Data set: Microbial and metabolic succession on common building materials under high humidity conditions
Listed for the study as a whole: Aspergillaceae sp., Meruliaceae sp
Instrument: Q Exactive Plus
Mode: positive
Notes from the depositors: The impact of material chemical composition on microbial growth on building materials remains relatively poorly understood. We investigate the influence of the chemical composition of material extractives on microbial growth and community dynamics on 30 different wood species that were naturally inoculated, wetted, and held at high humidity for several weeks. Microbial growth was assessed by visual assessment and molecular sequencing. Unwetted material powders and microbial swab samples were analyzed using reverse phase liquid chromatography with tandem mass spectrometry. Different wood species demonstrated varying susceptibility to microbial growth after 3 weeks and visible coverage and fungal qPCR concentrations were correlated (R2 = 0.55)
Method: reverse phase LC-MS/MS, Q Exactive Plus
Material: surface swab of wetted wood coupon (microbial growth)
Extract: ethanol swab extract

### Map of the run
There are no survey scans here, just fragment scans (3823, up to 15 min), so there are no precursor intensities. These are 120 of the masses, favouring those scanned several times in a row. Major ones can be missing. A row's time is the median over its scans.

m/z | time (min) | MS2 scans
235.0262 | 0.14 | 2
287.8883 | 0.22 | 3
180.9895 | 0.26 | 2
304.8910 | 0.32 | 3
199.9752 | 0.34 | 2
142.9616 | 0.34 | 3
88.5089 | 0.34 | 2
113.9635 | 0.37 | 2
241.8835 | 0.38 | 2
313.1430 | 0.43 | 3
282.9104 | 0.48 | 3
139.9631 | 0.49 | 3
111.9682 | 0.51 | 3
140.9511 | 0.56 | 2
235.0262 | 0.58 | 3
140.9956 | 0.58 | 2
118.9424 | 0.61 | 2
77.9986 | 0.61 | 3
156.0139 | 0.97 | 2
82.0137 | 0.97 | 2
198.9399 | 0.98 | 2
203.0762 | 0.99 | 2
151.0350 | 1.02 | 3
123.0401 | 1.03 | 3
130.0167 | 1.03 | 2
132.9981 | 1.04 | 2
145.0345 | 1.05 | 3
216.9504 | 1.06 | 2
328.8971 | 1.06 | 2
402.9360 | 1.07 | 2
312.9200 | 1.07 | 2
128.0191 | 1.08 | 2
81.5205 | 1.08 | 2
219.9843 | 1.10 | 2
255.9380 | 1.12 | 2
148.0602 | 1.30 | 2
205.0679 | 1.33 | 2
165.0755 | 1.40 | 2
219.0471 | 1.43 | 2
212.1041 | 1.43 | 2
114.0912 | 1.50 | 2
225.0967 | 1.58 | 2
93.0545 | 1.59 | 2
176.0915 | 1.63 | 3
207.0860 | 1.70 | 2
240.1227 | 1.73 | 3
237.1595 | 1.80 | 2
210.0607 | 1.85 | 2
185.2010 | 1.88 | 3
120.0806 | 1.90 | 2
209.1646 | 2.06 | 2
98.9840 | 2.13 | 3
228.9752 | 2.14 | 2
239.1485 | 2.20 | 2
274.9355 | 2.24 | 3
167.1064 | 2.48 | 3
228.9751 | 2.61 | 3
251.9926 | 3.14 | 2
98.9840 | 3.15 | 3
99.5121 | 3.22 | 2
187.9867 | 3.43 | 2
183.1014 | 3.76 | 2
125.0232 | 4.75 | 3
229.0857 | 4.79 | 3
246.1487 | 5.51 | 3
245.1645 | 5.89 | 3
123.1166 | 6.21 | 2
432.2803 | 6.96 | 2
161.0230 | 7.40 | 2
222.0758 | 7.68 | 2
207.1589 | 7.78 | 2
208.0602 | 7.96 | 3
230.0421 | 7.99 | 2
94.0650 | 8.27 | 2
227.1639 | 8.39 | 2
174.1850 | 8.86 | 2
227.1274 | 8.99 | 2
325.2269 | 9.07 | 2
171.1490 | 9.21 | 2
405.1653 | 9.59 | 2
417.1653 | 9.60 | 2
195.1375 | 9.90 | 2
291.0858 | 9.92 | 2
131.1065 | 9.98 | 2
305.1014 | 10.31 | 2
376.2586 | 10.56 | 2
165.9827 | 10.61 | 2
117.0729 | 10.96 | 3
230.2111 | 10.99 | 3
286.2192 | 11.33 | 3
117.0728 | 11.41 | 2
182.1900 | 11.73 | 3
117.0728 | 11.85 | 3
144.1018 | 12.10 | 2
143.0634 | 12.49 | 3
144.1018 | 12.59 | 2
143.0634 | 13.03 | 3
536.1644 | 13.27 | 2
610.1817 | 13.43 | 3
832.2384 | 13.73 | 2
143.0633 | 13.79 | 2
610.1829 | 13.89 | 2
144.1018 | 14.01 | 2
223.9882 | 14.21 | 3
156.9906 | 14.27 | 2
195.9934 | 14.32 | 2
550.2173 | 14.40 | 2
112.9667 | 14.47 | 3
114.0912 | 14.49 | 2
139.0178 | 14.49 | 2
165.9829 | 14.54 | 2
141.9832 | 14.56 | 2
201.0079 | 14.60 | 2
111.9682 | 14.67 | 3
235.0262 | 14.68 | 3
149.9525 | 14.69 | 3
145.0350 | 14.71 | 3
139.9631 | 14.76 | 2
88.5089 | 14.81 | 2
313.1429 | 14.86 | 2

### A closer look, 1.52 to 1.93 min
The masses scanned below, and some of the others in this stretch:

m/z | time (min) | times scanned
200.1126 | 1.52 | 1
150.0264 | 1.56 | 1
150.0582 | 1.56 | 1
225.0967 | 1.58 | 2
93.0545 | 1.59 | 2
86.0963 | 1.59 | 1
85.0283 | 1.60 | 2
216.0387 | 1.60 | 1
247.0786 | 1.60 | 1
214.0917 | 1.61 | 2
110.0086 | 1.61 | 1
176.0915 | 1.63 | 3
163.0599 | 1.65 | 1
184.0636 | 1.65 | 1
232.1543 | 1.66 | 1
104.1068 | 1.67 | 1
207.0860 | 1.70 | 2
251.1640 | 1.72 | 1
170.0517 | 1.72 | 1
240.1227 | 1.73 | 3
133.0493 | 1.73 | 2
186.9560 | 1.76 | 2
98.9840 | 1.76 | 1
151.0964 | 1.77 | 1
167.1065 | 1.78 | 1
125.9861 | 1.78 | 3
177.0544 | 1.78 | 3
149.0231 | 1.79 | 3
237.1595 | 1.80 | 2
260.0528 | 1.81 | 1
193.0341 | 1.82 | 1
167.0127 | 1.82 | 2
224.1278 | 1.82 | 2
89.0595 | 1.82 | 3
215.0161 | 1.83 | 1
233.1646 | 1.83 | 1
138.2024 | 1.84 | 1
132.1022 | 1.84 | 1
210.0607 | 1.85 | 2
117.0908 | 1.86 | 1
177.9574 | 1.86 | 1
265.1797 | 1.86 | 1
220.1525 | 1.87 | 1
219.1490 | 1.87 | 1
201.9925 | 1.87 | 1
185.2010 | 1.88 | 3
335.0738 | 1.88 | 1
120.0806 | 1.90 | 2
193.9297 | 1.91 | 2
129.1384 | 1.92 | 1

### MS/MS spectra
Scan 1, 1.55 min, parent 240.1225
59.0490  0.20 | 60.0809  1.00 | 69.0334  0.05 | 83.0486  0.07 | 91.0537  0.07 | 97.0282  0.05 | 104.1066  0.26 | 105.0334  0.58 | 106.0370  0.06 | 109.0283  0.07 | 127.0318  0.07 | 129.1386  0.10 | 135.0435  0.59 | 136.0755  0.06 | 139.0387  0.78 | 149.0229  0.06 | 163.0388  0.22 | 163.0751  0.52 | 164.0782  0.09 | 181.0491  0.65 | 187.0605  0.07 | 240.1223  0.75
The ion is C12H18NO4+. Class: Carboxylic acids and derivatives.
Peaks:
- 59.0490: C3H7O+ (C9H11NO3 lost)
- 60.0809: C3H10N+ (C9H8O4 lost)
- 69.0334: C4H5O+ (C8H13NO3 lost)
- 83.0486: C5H7O+ (C7H11NO3 lost)
- 91.0537: C7H7+ (C5H11NO4 lost)
- 97.0282: C5H5O2+ (C7H13NO2 lost)
- 104.1066: C5H14NO+ (C7H4O3 lost)
- 105.0334: C7H5O+ (C5H13NO3 lost)
- 109.0283: C6H5O2+ (C6H13NO2 lost)
- 135.0435: C8H7O2+ (C4H11NO2 lost)
- 136.0755: C8H10NO+ (C4H8O3 lost)
- 139.0387: C7H7O3+ (C5H11NO lost)
- 163.0388: C9H7O3+
- 163.0751: C10H11O2+ (C2H7NO2 lost)
- 181.0491: C9H9O4+ (C3H9N lost)
- 240.1223: precursor
Possible structures for C12H17NO4 [M]+ (probability):
- 3-(3,4-dihydroxyphenyl)-2-(trimethylazaniumyl)propanoate, C[N+](C)(C)C(Cc1ccc(O)c(O)c1)C(=O)[O-], p=0.40
- something else, p=0.60

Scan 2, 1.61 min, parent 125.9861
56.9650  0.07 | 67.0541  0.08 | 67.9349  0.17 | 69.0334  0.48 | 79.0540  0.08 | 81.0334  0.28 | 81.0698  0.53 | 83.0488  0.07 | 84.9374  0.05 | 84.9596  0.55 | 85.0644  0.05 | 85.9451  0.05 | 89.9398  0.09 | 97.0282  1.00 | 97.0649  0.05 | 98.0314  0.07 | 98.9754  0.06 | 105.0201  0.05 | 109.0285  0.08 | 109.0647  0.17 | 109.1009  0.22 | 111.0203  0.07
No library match. No formula scored well.

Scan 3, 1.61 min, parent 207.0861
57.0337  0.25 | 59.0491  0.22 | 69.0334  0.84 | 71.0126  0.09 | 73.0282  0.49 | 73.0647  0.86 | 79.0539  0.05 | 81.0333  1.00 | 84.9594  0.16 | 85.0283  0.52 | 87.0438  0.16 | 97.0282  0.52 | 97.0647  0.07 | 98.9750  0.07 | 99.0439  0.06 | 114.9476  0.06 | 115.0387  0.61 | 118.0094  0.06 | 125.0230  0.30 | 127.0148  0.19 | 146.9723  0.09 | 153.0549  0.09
The ion is C8H15O6+.
Peaks:
- 57.0337: C3H5O+ (C5H10O5 lost)
- 59.0491: C3H7O+ (C5H8O5 lost)
- 69.0334: C4H5O+ (C4H10O5 lost)
- 71.0126: C3H3O2+ (C5H12O4 lost)
- 73.0282: C3H5O2+ (C5H10O4 lost)
- 73.0647: C4H9O+ (C4H6O5 lost)
- 79.0539: C6H7+
- 81.0333: C5H5O+
- 85.0283: C4H5O2+ (C4H10O4 lost)
- 87.0438: C4H7O2+ (C4H8O4 lost)
- 97.0282: C5H5O2+
- 97.0647: C6H9O+ (C2H6O5 lost)
- 99.0439: C5H7O2+ (C3H8O4 lost)
- 115.0387: C5H7O3+ (C3H8O3 lost)
- 125.0230: C6H5O3+
- 153.0549: C8H9O3+ (3 H2O lost)

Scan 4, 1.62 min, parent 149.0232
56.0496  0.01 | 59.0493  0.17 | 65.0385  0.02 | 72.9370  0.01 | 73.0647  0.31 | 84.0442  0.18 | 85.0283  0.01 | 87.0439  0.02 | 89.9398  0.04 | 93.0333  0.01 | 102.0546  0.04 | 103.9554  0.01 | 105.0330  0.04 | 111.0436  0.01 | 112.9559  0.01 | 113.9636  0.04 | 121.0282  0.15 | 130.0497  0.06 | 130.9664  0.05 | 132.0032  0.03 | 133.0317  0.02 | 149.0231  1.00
The ion is C8H5O3+. This scan alone may not settle the call.

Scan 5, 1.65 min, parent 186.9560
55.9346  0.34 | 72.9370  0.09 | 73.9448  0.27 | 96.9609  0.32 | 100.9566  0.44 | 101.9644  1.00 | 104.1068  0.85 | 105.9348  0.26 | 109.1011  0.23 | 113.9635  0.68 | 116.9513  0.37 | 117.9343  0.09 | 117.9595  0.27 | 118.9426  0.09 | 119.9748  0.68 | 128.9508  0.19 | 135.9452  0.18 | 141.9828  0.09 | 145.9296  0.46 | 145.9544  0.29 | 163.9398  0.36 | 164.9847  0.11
Reads as inorganic or metal-containing ion.

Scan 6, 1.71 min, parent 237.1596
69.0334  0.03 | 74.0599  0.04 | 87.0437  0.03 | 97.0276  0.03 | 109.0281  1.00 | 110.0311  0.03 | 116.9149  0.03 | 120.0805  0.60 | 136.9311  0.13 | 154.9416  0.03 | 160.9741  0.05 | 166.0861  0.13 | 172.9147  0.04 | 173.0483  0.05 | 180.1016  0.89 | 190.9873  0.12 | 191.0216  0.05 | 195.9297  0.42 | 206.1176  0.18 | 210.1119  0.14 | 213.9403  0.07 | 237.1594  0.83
C13H21N2O2+; most likely C13H20N2O2 as [M+H]+. No structure assigned.
Peaks:
- 74.0599: C3H8NO+ (C10H13NO lost)
- 109.0281: C6H5O2+ (C7H16N2 lost)
- 120.0805: C8H10N+ (C5H11NO2 lost)
- 166.0861: C9H12NO2+ (C4H9N lost)
- 180.1016: C10H14NO2+ (C3H7N lost)
- 206.1176: C12H16NO2+ (CH5N lost)
- 237.1594: precursor

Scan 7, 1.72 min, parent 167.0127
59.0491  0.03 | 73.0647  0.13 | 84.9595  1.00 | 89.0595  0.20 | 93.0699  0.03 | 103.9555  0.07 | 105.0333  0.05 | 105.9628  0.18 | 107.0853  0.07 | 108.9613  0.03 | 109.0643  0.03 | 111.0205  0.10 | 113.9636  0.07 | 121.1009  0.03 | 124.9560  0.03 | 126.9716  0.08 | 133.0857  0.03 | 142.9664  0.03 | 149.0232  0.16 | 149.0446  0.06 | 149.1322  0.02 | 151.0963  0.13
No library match. No formula scored well.

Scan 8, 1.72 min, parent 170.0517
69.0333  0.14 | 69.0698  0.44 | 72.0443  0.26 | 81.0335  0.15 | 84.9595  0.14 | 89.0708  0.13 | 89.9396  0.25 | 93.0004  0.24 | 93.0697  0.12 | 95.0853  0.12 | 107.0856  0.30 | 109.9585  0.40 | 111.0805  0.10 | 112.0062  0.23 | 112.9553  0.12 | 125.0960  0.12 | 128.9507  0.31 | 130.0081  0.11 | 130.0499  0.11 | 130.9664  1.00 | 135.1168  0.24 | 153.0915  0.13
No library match. No formula scored well. By mass alone: 93.0697 C7H9+, 89.0708 C3H9N2O+, 72.0443 C3H6NO+.

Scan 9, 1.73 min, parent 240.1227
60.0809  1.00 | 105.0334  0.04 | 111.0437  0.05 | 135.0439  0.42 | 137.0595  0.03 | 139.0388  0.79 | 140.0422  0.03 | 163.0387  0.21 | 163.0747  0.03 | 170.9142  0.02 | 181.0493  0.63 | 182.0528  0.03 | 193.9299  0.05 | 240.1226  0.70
The ion is C12H18NO4+. Class: Carboxylic acids and derivatives.
Peaks:
- 60.0809: C3H10N+ (C9H8O4 lost)
- 105.0334: C7H5O+ (C5H13NO3 lost)
- 111.0437: C6H7O2+ (C6H11NO2 lost)
- 135.0439: C8H7O2+ (C4H11NO2 lost)
- 139.0388: C7H7O3+ (C5H11NO lost)
- 163.0387: C9H7O3+
- 181.0493: C9H9O4+ (C3H9N lost)
- 240.1226: precursor
Possible structures for C12H17NO4 [M]+ (probability):
- 3-(3,4-dihydroxyphenyl)-2-(trimethylazaniumyl)propanoate, C[N+](C)(C)C(Cc1ccc(O)c(O)c1)C(=O)[O-], p=0.40
- something else, p=0.60

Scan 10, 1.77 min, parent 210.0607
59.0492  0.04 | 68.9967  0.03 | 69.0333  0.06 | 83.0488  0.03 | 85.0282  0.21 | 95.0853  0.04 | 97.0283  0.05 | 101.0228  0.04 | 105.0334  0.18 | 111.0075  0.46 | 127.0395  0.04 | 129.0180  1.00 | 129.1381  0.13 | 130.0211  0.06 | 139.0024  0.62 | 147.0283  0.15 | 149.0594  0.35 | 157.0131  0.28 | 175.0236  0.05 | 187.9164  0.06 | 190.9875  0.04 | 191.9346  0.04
[M+NH4]+ of C6H8O7, probably Citric acid, O=C(O)CC(O)(CC(=O)O)C(=O)O. Class: Carboxylic acids and derivatives.
Peaks:
- 69.0333: C4H5O+ (C2H7NO6 lost)
- 85.0282: C4H5O2+ (C2H7NO5 lost)
- 97.0283: C5H5O2+
- 111.0075: C5H3O3+
- 129.0180: C5H5O4+
- 147.0283: C5H7O5+ (CH5NO2 lost)
- 157.0131: C6H5O5+ (2 H2O + NH3 lost)
- 175.0236: C6H7O6+ (H2O + NH3 lost)
Possible structures for C6H8O7 [M+NH4]+ (probability):
- Citric acid, O=C(O)CC(O)(CC(=O)O)C(=O)O, p=0.81
- something else, p=0.19

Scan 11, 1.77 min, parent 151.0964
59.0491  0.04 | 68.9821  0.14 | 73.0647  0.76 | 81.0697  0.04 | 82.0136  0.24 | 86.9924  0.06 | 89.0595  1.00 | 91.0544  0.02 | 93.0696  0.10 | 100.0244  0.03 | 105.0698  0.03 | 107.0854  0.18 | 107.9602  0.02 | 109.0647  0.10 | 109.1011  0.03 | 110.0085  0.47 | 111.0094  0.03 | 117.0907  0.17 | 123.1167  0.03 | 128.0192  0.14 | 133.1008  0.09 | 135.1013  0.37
C6H15O4+; most likely C6H14O4 as [M+H]+. No structure assigned.

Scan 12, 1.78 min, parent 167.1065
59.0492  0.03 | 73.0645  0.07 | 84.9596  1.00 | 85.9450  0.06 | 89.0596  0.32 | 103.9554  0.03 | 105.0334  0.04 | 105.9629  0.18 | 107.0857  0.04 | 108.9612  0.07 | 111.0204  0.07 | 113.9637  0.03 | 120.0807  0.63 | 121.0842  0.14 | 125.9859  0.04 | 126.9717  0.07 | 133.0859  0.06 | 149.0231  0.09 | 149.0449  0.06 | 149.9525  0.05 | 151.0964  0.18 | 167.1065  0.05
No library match. No formula scored well. Mass differences fit C6H6 to 89.0596. By mass alone: 120.0807 C8H10N+, 89.0596 C4H9O2+. Possible markers: 120.0807 (phenylalanine immonium), 89.0596 (polyethylene glycol unit).

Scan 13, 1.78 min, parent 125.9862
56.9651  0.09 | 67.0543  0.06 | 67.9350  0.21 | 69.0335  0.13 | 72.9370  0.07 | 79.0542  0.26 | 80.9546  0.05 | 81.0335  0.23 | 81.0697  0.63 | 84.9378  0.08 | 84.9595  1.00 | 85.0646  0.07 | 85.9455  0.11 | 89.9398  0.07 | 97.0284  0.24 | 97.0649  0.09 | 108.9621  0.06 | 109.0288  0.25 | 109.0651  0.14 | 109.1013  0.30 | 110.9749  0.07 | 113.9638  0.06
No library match. No formula scored well.

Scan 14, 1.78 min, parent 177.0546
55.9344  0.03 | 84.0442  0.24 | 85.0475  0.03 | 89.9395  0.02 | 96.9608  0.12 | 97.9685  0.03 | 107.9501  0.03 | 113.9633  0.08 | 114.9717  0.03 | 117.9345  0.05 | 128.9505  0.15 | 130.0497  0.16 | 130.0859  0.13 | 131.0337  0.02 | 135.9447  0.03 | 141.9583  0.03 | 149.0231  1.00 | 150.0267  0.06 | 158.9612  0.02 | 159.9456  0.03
[M+H-H2O]+ of C10H10O4; best candidate, uncertain: Monoethyl phthalate, CCOC(=O)c1ccccc1C(=O)O.
Peaks:
- 149.0231: C8H5O3+ (C2H4 lost)
Possible structures for C10H10O4 [M+H-H2O]+ (probability):
- Monoethyl phthalate, CCOC(=O)c1ccccc1C(=O)O, p=0.66
- something else, p=0.34

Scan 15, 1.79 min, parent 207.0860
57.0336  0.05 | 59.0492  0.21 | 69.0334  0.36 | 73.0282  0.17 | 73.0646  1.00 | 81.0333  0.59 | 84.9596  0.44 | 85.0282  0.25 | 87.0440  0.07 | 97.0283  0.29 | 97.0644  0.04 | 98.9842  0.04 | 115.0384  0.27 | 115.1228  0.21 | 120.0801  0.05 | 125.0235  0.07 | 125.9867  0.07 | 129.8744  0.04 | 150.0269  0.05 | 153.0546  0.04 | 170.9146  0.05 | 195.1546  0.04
The ion is C8H15O6+.
Peaks:
- 57.0336: C3H5O+ (C5H10O5 lost)
- 59.0492: C3H7O+ (C5H8O5 lost)
- 69.0334: C4H5O+ (C4H10O5 lost)
- 73.0282: C3H5O2+ (C5H10O4 lost)
- 73.0646: C4H9O+ (C4H6O5 lost)
- 81.0333: C5H5O+
- 85.0282: C4H5O2+ (C4H10O4 lost)
- 87.0440: C4H7O2+ (C4H8O4 lost)
- 97.0283: C5H5O2+
- 115.0384: C5H7O3+ (C3H8O3 lost)
- 125.0235: C6H5O3+
- 153.0546: C8H9O3+ (3 H2O lost)
Possible structures for C8H14O6 [M+H]+ (probability):
- ethyl 3,4,5-trihydroxyoxane-2-carboxylate, CCOC(=O)C1OCC(O)C(O)C1O, p=0.09
- CCOC(=O)C(O)C1OCC(O)C1O, p=0.06
- something else, p=0.85

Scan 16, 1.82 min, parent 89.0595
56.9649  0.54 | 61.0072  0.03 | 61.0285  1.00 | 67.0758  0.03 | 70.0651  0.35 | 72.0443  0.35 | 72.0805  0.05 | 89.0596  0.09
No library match. No formula scored well. Mass differences fit C2H4 to 61.0285. By mass alone: 61.0285 C2H5O2+.

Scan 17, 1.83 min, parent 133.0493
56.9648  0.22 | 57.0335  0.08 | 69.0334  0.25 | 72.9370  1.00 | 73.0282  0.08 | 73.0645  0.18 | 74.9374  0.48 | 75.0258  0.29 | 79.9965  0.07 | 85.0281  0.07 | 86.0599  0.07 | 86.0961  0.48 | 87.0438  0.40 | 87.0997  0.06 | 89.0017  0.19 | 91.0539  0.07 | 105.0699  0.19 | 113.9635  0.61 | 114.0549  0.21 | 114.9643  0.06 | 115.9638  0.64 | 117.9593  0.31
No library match. No formula scored well. Mass differences fit CH2O2 to 87.0438, CH2O2 + H2O to 69.0334. By mass alone: 87.0438 C4H7O2+, 85.0281 C4H5O2+, 73.0282 C3H5O2+, 69.0334 C4H5O+, 57.0335 C3H5O+.

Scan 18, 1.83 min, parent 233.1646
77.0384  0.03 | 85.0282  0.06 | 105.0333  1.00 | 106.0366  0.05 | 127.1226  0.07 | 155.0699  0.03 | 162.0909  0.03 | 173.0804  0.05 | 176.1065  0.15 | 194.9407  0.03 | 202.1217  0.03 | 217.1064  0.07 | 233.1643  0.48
C14H21N2O+; most likely C14H20N2O as [M+H]+. No structure assigned.
Peaks:
- 105.0333: C7H5O+ (C7H16N2 lost)
- 127.1226: C7H15N2+ (C7H6O lost)
- 176.1065: C11H14NO+ (C3H7N lost)
- 233.1643: precursor

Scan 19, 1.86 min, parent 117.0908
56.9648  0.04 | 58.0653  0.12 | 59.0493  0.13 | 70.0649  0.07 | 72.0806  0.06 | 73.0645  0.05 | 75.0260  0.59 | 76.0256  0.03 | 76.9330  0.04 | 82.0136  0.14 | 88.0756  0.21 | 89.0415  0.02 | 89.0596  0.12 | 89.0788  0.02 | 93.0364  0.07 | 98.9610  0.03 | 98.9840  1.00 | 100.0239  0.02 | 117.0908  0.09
C6H13O2+; most likely C6H12O2 as [M+H]+. No structure assigned. Some main peaks are unassigned, so the spectrum may be mixed.

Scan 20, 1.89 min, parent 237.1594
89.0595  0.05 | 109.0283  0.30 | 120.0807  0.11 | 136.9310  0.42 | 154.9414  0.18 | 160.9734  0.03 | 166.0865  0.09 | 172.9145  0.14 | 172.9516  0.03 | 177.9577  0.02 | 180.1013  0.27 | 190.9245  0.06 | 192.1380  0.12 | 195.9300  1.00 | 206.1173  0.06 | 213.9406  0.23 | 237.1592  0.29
C13H21N2O2+; most likely C13H20N2O2 as [M+H]+. No structure assigned. Some main peaks are unassigned, so the spectrum may be mixed.

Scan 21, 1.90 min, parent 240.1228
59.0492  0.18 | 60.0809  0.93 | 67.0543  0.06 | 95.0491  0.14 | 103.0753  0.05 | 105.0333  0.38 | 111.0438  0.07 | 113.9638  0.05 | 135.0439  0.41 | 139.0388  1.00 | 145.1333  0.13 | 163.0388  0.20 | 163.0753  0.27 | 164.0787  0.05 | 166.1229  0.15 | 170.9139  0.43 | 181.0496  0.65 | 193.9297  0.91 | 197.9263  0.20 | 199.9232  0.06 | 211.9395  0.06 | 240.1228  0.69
The ion is C12H18NO4+. Class: Carboxylic acids and derivatives.
Peaks:
- 59.0492: C3H7O+ (C9H11NO3 lost)
- 60.0809: C3H10N+ (C9H8O4 lost)
- 67.0543: C5H7+ (C7H11NO4 lost)
- 95.0491: C6H7O+ (C6H11NO3 lost)
- 103.0753: C5H11O2+ (C7H7NO2 lost)
- 105.0333: C7H5O+ (C5H13NO3 lost)
- 111.0438: C6H7O2+ (C6H11NO2 lost)
- 135.0439: C8H7O2+ (C4H11NO2 lost)
- 139.0388: C7H7O3+ (C5H11NO lost)
- 163.0388: C9H7O3+
- 163.0753: C10H11O2+ (C2H7NO2 lost)
- 166.1229: C10H16NO+ (C2H2O3 lost)
- 181.0496: C9H9O4+ (C3H9N lost)
- 240.1228: precursor
Possible structures for C12H17NO4 [M]+ (probability):
- 3-(3,4-dihydroxyphenyl)-2-(trimethylazaniumyl)propanoate, C[N+](C)(C)C(Cc1ccc(O)c(O)c1)C(=O)[O-], p=0.40
- something else, p=0.60

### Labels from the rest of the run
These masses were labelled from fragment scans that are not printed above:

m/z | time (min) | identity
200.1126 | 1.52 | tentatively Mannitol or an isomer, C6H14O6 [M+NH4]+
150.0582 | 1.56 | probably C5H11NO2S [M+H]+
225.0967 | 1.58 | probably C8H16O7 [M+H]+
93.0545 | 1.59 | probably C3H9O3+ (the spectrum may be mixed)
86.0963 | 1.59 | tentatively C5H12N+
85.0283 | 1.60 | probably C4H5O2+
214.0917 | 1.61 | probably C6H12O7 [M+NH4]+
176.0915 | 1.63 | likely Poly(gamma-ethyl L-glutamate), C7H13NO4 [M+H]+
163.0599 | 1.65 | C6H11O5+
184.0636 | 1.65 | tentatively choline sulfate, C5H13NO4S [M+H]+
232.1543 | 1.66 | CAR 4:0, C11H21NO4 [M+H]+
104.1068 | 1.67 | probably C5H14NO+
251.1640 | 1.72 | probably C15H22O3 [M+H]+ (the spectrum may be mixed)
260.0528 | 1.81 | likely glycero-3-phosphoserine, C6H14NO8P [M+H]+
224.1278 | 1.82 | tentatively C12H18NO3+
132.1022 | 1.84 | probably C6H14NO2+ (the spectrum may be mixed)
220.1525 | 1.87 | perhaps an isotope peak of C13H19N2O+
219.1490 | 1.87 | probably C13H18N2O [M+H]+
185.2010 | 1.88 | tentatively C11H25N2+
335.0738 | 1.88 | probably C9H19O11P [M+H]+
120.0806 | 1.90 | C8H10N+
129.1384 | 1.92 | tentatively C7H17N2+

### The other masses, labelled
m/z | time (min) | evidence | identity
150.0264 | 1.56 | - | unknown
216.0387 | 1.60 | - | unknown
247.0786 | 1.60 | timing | probably [M+Na]+ of the molecule that gives 225.0967 (C8H16O7)
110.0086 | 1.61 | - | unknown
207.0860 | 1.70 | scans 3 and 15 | C8H15O6+
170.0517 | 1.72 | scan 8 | unknown
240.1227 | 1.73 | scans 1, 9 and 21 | C12H18NO4+
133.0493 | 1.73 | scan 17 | unknown
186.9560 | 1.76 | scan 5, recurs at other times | probably an inorganic or metal-containing ion (perhaps background, or a peak's tail)
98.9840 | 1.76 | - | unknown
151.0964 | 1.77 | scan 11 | probably C6H14O4 [M+H]+
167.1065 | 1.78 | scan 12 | unknown
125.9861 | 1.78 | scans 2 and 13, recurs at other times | unknown (perhaps background, or a peak's tail)
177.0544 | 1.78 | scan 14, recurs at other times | tentatively Monoethyl phthalate, C10H10O4 [M+H-H2O]+, usually a lab contaminant (perhaps background, or a peak's tail)
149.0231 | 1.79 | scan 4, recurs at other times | probably C8H5O3+ (perhaps background, or a peak's tail)
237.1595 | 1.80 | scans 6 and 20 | probably C13H20N2O2 [M+H]+
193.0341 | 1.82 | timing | probably [M+H]+ of the molecule that gives 210.0607 (likely Citric acid)
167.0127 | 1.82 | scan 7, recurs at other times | unknown (perhaps background, or a peak's tail)
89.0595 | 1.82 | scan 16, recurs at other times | unknown (perhaps background, or a peak's tail)
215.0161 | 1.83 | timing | probably [M+Na]+ of the molecule that gives 210.0607 (likely Citric acid)
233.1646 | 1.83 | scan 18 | probably C14H20N2O [M+H]+
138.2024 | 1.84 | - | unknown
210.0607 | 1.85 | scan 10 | likely Citric acid, C6H8O7 [M+NH4]+
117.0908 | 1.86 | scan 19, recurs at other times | probably C6H12O2 [M+H]+ (the spectrum may be mixed) (perhaps background, or a peak's tail)
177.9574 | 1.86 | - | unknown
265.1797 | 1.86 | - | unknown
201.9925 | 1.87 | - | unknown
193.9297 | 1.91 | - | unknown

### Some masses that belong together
- At 1.58 min, 2 masses probably come from one molecule, C8H16O7: 225.0967 [M+H]+ and 247.0786 [M+Na]+.
- At 1.85 min, 3 masses probably come from one molecule, likely Citric acid (C6H8O7): 210.0607 [M+NH4]+, 193.0341 [M+H]+ and 215.0161 [M+Na]+.